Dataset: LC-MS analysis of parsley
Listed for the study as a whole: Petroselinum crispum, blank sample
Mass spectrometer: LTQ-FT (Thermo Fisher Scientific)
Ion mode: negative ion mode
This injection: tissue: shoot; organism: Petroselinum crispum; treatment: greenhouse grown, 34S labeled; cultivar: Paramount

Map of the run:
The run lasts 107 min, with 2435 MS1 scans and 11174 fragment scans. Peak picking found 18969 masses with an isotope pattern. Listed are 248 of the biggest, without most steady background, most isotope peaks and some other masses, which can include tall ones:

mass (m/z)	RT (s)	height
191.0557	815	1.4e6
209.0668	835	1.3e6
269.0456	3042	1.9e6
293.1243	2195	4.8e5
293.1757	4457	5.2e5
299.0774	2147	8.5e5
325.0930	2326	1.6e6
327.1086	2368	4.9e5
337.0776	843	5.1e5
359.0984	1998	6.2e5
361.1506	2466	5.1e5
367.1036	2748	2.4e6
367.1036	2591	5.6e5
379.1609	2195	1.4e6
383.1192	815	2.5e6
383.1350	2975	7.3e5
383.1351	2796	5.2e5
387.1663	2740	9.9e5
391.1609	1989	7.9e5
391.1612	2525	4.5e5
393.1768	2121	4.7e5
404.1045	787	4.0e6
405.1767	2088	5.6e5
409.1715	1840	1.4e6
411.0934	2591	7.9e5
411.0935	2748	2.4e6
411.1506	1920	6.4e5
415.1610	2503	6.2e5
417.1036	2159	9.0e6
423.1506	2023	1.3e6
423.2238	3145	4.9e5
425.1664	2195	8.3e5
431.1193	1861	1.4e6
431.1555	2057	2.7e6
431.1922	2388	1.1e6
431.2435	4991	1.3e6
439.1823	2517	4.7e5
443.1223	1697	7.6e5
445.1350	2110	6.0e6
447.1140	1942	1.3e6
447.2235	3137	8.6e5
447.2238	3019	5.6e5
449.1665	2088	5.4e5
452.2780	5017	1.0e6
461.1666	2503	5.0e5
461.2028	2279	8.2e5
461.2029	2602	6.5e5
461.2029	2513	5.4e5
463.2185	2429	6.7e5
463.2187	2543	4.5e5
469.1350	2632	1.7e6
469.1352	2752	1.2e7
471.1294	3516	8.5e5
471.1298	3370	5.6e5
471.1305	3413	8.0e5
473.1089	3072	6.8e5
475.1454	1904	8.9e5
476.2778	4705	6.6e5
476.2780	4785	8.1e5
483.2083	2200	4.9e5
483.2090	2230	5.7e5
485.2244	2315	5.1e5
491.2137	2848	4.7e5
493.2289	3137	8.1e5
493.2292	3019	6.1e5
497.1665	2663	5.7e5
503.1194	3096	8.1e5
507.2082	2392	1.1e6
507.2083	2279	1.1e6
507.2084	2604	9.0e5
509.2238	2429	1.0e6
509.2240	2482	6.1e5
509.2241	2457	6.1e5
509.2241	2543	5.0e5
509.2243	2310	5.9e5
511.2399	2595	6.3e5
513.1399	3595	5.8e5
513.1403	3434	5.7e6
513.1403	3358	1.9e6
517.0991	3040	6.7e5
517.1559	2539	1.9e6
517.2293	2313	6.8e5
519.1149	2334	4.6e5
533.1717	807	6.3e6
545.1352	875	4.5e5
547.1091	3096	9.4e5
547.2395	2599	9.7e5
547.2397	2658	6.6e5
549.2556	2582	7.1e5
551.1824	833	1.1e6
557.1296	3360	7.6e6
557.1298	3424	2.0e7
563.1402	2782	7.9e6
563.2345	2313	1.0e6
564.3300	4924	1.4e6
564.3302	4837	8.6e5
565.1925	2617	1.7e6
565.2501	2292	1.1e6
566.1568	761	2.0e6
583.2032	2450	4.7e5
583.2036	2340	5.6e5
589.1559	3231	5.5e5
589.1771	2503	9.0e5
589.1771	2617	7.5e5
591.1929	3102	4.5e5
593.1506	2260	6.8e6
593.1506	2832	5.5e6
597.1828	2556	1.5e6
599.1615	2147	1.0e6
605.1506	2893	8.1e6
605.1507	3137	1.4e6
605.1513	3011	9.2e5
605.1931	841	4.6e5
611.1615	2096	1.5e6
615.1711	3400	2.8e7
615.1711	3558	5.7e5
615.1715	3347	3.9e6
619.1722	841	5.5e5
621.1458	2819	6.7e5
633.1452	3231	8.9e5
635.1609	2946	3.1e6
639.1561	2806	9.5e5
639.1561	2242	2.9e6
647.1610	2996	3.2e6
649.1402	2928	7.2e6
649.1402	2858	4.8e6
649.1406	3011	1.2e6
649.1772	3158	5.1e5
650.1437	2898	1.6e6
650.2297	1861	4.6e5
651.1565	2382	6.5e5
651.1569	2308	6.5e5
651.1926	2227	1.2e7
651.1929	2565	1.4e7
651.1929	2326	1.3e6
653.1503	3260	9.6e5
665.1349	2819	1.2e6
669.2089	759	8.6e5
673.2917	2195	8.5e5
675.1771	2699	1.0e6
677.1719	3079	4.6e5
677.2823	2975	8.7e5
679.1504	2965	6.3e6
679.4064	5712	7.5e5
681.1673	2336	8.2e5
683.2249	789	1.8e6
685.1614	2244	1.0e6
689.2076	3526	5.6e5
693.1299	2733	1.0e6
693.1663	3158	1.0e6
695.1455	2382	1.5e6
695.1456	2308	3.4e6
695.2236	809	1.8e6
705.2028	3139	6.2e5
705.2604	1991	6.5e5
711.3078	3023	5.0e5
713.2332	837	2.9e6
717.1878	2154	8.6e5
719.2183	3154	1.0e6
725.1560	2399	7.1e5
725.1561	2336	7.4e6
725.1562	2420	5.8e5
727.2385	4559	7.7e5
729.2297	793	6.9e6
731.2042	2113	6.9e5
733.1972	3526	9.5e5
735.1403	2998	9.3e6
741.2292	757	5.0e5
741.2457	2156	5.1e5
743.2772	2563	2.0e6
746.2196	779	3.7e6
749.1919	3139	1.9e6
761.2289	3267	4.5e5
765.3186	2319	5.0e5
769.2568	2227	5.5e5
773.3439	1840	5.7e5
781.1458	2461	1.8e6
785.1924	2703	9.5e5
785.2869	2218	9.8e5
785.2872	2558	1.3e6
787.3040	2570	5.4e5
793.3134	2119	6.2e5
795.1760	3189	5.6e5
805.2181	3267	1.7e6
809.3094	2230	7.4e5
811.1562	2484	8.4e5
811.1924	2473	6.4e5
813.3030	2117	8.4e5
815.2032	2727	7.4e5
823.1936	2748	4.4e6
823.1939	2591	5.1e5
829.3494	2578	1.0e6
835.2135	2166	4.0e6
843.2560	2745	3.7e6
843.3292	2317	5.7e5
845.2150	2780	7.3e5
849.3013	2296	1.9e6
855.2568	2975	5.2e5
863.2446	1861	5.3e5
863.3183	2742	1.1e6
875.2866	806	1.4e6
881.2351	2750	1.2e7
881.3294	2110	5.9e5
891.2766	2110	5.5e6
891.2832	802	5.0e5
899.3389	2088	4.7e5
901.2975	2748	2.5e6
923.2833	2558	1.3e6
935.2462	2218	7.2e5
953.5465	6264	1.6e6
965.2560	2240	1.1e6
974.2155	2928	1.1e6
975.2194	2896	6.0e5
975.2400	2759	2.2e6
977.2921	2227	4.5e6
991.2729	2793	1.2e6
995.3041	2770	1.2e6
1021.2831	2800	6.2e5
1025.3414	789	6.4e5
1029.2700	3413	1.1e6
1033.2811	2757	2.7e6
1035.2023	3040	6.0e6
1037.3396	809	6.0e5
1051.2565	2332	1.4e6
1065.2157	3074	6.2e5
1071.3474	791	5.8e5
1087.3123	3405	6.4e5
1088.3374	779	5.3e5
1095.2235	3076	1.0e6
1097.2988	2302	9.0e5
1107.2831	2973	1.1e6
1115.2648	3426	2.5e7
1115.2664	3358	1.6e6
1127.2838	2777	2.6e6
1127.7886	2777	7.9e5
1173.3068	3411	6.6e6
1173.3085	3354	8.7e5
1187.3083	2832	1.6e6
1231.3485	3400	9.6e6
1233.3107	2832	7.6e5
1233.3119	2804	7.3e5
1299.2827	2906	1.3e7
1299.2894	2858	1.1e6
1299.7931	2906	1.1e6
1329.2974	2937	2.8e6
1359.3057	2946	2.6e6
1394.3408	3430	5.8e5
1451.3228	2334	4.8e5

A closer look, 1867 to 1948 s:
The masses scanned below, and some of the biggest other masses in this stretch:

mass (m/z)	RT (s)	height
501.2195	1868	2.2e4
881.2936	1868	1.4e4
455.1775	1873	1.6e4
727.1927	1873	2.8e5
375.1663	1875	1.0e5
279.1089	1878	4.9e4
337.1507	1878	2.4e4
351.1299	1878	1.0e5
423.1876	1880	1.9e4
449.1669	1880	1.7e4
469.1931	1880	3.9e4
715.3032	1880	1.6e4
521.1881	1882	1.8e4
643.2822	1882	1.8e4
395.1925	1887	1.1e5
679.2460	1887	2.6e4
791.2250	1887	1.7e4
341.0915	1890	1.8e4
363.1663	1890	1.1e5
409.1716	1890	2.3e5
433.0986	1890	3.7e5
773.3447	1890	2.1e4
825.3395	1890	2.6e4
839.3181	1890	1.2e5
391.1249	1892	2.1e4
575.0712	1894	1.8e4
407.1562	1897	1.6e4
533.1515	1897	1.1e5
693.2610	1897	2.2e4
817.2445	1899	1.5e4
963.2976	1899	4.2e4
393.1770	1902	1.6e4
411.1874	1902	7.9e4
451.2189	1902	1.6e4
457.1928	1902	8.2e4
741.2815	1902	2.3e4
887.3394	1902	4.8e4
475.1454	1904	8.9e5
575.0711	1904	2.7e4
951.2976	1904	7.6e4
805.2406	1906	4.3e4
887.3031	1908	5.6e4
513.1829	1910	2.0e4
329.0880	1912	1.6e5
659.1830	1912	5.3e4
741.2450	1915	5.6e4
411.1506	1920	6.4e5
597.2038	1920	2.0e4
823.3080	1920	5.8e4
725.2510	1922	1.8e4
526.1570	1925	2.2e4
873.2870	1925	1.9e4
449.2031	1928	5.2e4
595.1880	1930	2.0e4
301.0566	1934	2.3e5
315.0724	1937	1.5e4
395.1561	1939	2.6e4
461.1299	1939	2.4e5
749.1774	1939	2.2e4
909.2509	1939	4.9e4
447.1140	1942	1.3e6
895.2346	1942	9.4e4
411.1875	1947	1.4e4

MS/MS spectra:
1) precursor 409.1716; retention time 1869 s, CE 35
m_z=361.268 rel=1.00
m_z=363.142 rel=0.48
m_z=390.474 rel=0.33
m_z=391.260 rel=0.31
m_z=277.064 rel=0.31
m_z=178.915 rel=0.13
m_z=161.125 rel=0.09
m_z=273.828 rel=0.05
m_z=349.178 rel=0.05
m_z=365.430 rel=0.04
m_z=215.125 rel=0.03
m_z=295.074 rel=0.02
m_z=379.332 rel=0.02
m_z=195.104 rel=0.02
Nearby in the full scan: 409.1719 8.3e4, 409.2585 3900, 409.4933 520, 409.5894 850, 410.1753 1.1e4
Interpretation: Best ion formula, uncertain: C17H29O11-. This scan alone may not settle the call. Much of the strong signal is not assigned to this ion.

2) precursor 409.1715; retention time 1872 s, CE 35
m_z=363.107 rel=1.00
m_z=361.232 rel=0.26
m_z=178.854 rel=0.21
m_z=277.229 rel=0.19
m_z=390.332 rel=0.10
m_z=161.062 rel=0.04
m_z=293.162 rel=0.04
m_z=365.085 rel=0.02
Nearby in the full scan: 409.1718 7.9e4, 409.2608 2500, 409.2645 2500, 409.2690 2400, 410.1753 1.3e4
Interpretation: Best ion formula, uncertain: C17H29O11-. This scan alone may not settle the call. Much of the strong signal is not assigned to this ion.

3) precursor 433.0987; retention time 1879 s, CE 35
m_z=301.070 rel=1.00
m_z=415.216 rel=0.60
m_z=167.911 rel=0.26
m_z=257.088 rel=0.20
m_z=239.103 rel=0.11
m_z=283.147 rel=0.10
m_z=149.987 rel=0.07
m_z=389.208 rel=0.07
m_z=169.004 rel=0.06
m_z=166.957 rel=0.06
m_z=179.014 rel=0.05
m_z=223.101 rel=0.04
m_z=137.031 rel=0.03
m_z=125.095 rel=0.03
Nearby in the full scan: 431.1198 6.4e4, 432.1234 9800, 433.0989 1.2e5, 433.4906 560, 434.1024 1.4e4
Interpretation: Ion formula C17H21O13-; adduct and structure open. This scan alone may not settle the call.

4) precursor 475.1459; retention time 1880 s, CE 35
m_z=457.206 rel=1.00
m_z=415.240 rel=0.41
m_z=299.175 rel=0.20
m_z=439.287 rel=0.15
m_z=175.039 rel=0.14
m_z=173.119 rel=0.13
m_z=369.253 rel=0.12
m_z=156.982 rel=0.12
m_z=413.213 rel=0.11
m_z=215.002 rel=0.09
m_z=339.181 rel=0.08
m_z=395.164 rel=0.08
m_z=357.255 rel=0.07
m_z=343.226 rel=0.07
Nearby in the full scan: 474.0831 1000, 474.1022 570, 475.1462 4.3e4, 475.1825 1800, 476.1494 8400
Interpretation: Ion formula C20H27O13-; adduct and structure open. This scan alone may not settle the call. Much of the strong signal is not assigned to this ion.

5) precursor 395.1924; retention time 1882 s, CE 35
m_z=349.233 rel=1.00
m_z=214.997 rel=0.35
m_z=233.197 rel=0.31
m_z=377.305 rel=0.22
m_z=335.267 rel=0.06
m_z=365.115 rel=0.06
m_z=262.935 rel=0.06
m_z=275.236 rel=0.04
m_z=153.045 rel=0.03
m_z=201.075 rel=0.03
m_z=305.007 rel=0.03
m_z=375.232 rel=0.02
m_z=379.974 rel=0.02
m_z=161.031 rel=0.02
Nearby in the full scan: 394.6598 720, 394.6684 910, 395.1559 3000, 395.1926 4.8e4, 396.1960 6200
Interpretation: Ion formula C17H31O10-; adduct and structure open. This scan alone may not settle the call. Much of the strong signal is not assigned to this ion.

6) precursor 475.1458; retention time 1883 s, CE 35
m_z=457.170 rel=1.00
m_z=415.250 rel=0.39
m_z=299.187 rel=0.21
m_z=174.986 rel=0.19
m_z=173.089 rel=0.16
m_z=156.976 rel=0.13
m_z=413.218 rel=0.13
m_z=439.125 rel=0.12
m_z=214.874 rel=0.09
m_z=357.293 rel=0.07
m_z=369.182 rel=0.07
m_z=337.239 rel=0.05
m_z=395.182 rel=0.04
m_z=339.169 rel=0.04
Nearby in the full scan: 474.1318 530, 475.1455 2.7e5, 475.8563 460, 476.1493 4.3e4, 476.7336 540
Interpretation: Mass differences fit 2 H2O to 439.125. Ion formula C20H27O13-; adduct and structure open. This scan alone may not settle the call. Much of the strong signal is not assigned to this ion.

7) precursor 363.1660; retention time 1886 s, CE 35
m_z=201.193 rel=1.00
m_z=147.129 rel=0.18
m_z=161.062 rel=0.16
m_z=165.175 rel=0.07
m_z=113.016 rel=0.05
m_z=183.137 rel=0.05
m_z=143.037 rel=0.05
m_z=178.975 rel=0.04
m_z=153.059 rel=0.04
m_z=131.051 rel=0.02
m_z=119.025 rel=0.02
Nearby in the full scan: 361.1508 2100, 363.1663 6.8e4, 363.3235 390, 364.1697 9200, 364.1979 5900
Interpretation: Ion formula C16H27O9-; adduct and structure open. This scan alone may not settle the call. Much of the strong signal is not assigned to this ion.

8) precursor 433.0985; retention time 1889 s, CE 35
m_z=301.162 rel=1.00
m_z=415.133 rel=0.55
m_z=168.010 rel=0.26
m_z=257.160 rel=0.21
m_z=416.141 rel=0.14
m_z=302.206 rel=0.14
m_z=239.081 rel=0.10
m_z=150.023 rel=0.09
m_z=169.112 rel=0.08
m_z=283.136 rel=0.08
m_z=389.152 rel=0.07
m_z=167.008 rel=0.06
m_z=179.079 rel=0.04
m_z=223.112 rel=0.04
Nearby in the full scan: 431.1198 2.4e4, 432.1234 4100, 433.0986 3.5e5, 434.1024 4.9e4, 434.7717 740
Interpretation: Ion formula C17H21O13-; adduct and structure open. This scan alone may not settle the call. Much of the strong signal is not assigned to this ion.

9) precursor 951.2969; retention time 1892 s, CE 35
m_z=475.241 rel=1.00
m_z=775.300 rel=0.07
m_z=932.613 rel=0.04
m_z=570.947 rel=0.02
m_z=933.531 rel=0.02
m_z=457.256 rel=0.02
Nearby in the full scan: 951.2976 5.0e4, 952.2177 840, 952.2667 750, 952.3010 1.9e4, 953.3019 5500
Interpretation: Best ion formula, uncertain: C40H55O26-. This scan alone may not settle the call.

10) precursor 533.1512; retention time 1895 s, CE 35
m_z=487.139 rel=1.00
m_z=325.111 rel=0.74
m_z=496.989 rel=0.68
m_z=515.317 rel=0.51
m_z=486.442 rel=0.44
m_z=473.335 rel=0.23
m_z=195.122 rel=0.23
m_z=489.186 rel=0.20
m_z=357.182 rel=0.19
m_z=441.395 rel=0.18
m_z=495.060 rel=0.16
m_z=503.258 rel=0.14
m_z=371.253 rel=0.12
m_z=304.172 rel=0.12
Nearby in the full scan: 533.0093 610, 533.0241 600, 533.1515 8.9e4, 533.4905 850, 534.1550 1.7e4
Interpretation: Best ion formula, uncertain: C22H29O15-. Much of the strong signal is not assigned to this ion.

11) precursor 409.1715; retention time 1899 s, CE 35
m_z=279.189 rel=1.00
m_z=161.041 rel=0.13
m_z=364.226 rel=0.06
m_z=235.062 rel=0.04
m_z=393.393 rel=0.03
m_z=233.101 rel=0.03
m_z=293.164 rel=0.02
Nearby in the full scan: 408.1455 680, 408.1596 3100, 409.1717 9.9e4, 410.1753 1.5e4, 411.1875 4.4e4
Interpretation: Ion formula C17H29O11-; adduct and structure open. This ion alone may not settle the call. Much of the strong signal is not assigned to this ion.

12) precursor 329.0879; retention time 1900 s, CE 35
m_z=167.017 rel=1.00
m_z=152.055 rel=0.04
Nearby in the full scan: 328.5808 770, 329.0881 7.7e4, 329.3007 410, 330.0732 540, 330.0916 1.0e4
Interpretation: Best ion formula, uncertain: C14H17O9-. This scan alone may not settle the call. Much of the strong signal is not assigned to this ion.

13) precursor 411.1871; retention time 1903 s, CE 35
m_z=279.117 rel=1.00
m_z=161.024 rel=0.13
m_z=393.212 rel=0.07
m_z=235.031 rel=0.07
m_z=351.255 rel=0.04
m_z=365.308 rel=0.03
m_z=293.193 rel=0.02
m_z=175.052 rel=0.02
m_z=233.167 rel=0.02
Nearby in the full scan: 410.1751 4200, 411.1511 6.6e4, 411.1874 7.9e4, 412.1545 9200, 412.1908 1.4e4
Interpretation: Best ion formula, uncertain: C17H31O11-. This ion alone may not settle the call. Much of the strong signal is not assigned to this ion.

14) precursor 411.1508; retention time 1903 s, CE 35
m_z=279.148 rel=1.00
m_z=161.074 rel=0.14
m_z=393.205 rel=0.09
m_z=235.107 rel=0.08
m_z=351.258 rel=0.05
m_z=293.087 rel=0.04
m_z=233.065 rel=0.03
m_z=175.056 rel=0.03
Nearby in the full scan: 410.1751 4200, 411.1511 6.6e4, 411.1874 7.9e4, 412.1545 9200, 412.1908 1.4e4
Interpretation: Ion formula C16H27O12-; adduct and structure open. This scan alone may not settle the call. Much of the strong signal is not assigned to this ion. The spectrum may be mixed.

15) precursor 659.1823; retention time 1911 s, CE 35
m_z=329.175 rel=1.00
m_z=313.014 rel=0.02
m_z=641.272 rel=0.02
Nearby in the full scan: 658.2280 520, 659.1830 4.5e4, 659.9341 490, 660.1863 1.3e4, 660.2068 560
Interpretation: Best ion formula, uncertain: C28H35O18-.

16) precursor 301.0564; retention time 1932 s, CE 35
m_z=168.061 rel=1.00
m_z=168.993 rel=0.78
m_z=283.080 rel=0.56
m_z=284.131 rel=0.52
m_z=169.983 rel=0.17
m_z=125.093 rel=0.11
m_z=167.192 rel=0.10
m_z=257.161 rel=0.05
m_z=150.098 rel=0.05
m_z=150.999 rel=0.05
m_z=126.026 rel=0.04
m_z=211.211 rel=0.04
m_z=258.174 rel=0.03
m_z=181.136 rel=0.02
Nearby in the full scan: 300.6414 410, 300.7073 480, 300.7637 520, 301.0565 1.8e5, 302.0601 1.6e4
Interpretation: Ion formula C12H13O9-; adduct and structure open. This scan alone may not settle the call. Much of the strong signal is not assigned to this ion.

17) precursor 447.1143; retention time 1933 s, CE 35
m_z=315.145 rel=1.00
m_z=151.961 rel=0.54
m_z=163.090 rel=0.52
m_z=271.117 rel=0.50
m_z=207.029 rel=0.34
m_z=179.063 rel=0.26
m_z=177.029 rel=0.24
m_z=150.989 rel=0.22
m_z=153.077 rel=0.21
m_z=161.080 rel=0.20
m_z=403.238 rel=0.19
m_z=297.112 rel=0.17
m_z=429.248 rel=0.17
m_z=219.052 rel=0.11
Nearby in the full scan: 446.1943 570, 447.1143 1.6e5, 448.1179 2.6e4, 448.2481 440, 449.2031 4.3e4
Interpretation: Ion formula C18H23O13-; adduct and structure open. This scan alone may not settle the call.

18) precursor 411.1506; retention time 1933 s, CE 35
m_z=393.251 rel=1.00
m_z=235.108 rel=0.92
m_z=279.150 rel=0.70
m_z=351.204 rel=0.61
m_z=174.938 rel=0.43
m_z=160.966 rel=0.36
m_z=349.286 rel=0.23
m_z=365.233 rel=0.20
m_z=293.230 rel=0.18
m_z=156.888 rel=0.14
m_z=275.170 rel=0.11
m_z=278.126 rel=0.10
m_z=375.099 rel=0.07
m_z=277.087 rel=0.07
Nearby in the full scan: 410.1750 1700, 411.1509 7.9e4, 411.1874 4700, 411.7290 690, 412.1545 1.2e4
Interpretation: Ion formula C16H27O12-; adduct and structure open. This scan alone may not settle the call. Much of the strong signal is not assigned to this ion.

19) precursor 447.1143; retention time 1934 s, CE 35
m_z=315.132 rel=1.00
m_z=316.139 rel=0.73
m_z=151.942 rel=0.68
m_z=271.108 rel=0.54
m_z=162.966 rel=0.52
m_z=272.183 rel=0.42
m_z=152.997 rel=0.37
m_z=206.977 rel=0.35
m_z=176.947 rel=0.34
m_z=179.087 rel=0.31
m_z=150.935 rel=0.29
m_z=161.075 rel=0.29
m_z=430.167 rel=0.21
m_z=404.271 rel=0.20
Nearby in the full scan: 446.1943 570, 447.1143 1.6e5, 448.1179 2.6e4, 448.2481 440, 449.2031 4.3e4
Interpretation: Ion formula C18H23O13-; adduct and structure open. This scan alone may not settle the call. Much of the strong signal is not assigned to this ion.

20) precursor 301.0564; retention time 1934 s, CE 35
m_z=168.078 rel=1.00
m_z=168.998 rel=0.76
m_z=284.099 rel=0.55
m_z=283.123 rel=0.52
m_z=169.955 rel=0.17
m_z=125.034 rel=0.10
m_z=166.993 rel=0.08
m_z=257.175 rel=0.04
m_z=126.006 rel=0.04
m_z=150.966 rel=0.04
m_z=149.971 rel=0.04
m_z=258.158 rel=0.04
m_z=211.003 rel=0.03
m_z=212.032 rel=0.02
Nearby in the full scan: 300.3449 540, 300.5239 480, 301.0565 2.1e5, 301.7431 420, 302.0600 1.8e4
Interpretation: Ion formula C12H13O9-; adduct and structure open. This scan alone may not settle the call.

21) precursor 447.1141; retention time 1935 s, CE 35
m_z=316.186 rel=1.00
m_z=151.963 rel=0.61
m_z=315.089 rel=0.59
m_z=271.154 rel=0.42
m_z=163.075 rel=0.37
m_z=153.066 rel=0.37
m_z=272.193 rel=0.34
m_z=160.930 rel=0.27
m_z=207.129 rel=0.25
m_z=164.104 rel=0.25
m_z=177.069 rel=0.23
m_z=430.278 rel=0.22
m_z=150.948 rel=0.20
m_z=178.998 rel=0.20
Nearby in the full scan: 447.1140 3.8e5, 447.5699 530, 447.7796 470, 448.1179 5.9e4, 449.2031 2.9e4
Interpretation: Ion formula C18H23O13-; adduct and structure open. This scan alone may not settle the call. Much of the strong signal is not assigned to this ion.

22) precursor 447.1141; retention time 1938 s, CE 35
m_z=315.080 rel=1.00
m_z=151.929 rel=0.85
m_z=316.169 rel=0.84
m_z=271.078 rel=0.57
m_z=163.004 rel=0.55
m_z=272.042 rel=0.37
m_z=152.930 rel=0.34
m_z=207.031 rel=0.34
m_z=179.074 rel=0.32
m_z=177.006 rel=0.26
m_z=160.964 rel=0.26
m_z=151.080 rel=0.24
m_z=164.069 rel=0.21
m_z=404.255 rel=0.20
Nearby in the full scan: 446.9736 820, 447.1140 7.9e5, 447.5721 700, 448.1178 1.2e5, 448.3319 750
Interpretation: Ion formula C18H23O13-; adduct and structure open. This scan alone may not settle the call. Much of the strong signal is not assigned to this ion.

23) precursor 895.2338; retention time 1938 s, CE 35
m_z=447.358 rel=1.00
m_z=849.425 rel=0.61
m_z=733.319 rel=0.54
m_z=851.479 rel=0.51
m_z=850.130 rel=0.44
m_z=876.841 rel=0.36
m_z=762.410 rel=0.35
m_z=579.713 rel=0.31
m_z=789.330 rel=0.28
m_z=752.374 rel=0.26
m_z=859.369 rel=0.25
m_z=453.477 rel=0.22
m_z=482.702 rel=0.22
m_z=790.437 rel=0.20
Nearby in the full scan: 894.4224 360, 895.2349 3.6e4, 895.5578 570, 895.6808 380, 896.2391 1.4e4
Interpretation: Best ion formula, uncertain: C36H47O26-. This ion alone may not settle the call. Much of the strong signal is not assigned to this ion.

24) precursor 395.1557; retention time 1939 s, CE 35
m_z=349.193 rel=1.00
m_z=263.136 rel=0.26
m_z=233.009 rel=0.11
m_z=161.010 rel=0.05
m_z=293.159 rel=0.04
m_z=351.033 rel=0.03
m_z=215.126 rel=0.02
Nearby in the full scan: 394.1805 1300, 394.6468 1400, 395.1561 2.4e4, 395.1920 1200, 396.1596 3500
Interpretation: Best ion formula, uncertain: C16H27O11-. This scan alone may not settle the call. Much of the strong signal is not assigned to this ion.

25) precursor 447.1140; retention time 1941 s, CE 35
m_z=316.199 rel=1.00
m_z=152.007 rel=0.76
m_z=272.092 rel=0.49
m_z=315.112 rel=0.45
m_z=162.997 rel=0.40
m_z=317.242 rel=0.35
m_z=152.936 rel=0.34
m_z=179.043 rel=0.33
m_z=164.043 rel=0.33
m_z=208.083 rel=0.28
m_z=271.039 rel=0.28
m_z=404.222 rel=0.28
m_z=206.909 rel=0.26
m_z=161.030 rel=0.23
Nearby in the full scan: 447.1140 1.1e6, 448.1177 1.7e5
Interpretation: Ion formula C18H23O13-; adduct and structure open. This scan alone may not settle the call. Much of the strong signal is not assigned to this ion.

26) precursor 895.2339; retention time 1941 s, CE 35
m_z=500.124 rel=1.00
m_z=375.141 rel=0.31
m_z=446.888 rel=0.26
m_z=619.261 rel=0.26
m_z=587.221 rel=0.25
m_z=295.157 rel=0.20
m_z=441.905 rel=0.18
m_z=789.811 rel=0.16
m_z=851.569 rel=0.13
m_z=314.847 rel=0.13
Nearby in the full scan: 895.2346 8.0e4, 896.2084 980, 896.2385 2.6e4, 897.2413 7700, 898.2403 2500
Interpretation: Best ion formula, uncertain: C36H47O26-. This ion alone may not settle the call.

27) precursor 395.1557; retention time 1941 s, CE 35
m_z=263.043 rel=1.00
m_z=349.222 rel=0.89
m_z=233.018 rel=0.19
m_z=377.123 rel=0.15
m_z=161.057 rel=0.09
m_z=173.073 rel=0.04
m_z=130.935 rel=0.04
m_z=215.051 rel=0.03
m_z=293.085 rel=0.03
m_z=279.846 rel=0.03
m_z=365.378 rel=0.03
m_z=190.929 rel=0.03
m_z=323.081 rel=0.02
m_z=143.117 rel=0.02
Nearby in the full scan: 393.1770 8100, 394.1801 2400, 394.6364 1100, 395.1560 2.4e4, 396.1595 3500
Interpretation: Best ion formula, uncertain: C16H27O11-. This scan alone may not settle the call. Much of the strong signal is not assigned to this ion.

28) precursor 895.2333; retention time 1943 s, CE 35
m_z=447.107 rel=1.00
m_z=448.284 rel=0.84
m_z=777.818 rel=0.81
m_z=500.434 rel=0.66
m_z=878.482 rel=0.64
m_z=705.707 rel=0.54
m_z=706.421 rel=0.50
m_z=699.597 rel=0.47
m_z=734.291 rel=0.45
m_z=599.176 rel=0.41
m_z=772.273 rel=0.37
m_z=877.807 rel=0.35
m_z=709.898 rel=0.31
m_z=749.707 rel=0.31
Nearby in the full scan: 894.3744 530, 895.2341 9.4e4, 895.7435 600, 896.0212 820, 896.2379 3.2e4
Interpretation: Best ion formula, uncertain: C36H47O26-. This ion alone may not settle the call. Much of the strong signal is not assigned to this ion.

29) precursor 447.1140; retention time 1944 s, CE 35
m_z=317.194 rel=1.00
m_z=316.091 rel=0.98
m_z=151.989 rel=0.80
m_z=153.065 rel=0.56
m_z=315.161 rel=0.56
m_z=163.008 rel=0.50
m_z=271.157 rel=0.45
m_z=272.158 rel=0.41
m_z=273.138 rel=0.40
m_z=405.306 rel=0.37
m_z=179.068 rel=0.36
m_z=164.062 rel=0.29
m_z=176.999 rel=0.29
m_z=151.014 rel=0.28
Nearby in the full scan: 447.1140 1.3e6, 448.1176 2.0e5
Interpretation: Ion formula C18H23O13-; adduct and structure open. This scan alone may not settle the call. Much of the strong signal is not assigned to this ion.

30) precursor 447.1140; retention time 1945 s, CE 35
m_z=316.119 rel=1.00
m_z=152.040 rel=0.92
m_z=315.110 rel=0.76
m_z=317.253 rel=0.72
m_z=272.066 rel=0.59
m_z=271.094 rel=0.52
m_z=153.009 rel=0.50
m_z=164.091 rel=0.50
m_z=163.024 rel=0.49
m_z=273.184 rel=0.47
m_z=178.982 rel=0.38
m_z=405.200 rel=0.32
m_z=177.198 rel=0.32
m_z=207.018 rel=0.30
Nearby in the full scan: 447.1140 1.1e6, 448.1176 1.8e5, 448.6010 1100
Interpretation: Ion formula C18H23O13-; adduct and structure open. This scan alone may not settle the call. Much of the strong signal is not assigned to this ion.

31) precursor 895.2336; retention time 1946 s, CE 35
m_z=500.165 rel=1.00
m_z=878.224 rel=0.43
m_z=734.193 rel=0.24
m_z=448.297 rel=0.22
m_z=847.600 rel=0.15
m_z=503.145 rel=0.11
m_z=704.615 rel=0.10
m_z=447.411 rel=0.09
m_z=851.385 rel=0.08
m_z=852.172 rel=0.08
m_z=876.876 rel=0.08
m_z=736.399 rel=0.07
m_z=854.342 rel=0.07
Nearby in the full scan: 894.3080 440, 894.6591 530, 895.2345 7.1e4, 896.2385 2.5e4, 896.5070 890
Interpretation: Best ion formula, uncertain: C36H47O26-. This ion alone may not settle the call.

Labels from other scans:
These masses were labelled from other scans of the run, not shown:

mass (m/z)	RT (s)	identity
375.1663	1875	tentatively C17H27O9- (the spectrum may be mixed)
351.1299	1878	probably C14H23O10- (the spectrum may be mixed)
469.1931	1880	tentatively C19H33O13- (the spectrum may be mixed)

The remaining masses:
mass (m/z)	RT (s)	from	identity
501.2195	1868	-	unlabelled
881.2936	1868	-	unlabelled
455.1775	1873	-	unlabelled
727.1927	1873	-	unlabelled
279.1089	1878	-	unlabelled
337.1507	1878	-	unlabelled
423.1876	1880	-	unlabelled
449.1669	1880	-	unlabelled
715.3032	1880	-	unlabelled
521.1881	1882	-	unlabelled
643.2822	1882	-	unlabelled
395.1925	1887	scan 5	probably C17H31O10- (the spectrum may be mixed)
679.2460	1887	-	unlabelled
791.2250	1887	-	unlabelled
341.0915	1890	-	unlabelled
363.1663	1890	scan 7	probably C16H27O9- (the spectrum may be mixed)
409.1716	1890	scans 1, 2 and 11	tentatively C17H29O11- (the spectrum may be mixed)
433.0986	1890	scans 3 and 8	probably C17H21O13-
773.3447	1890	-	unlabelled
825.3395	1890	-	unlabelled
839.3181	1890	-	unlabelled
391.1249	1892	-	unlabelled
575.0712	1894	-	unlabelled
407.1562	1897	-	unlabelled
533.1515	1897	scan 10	tentatively C22H29O15- (the spectrum may be mixed)
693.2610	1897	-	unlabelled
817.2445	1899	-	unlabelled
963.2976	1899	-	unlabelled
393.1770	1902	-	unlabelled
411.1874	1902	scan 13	tentatively C17H31O11- (the spectrum may be mixed)
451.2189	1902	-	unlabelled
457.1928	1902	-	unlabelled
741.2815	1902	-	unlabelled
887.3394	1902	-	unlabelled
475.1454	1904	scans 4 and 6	probably C20H27O13- (the spectrum may be mixed)
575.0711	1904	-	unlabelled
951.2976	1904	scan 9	tentatively C40H55O26-
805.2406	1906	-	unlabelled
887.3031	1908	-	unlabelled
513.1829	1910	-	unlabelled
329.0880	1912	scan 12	tentatively C14H17O9- (the spectrum may be mixed)
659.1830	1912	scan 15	tentatively C28H35O18-
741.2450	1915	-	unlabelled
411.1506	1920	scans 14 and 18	probably C16H27O12- (the spectrum may be mixed)
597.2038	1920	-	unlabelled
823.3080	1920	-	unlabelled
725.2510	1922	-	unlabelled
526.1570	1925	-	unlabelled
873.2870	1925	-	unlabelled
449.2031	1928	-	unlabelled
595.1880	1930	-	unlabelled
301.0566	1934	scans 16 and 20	probably C12H13O9- (the spectrum may be mixed)
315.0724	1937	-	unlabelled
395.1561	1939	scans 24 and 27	tentatively C16H27O11- (the spectrum may be mixed)
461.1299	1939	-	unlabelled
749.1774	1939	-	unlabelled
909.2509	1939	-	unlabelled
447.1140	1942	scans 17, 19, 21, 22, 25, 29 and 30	probably C18H23O13-
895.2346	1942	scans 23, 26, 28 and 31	tentatively C36H47O26- (the spectrum may be mixed)
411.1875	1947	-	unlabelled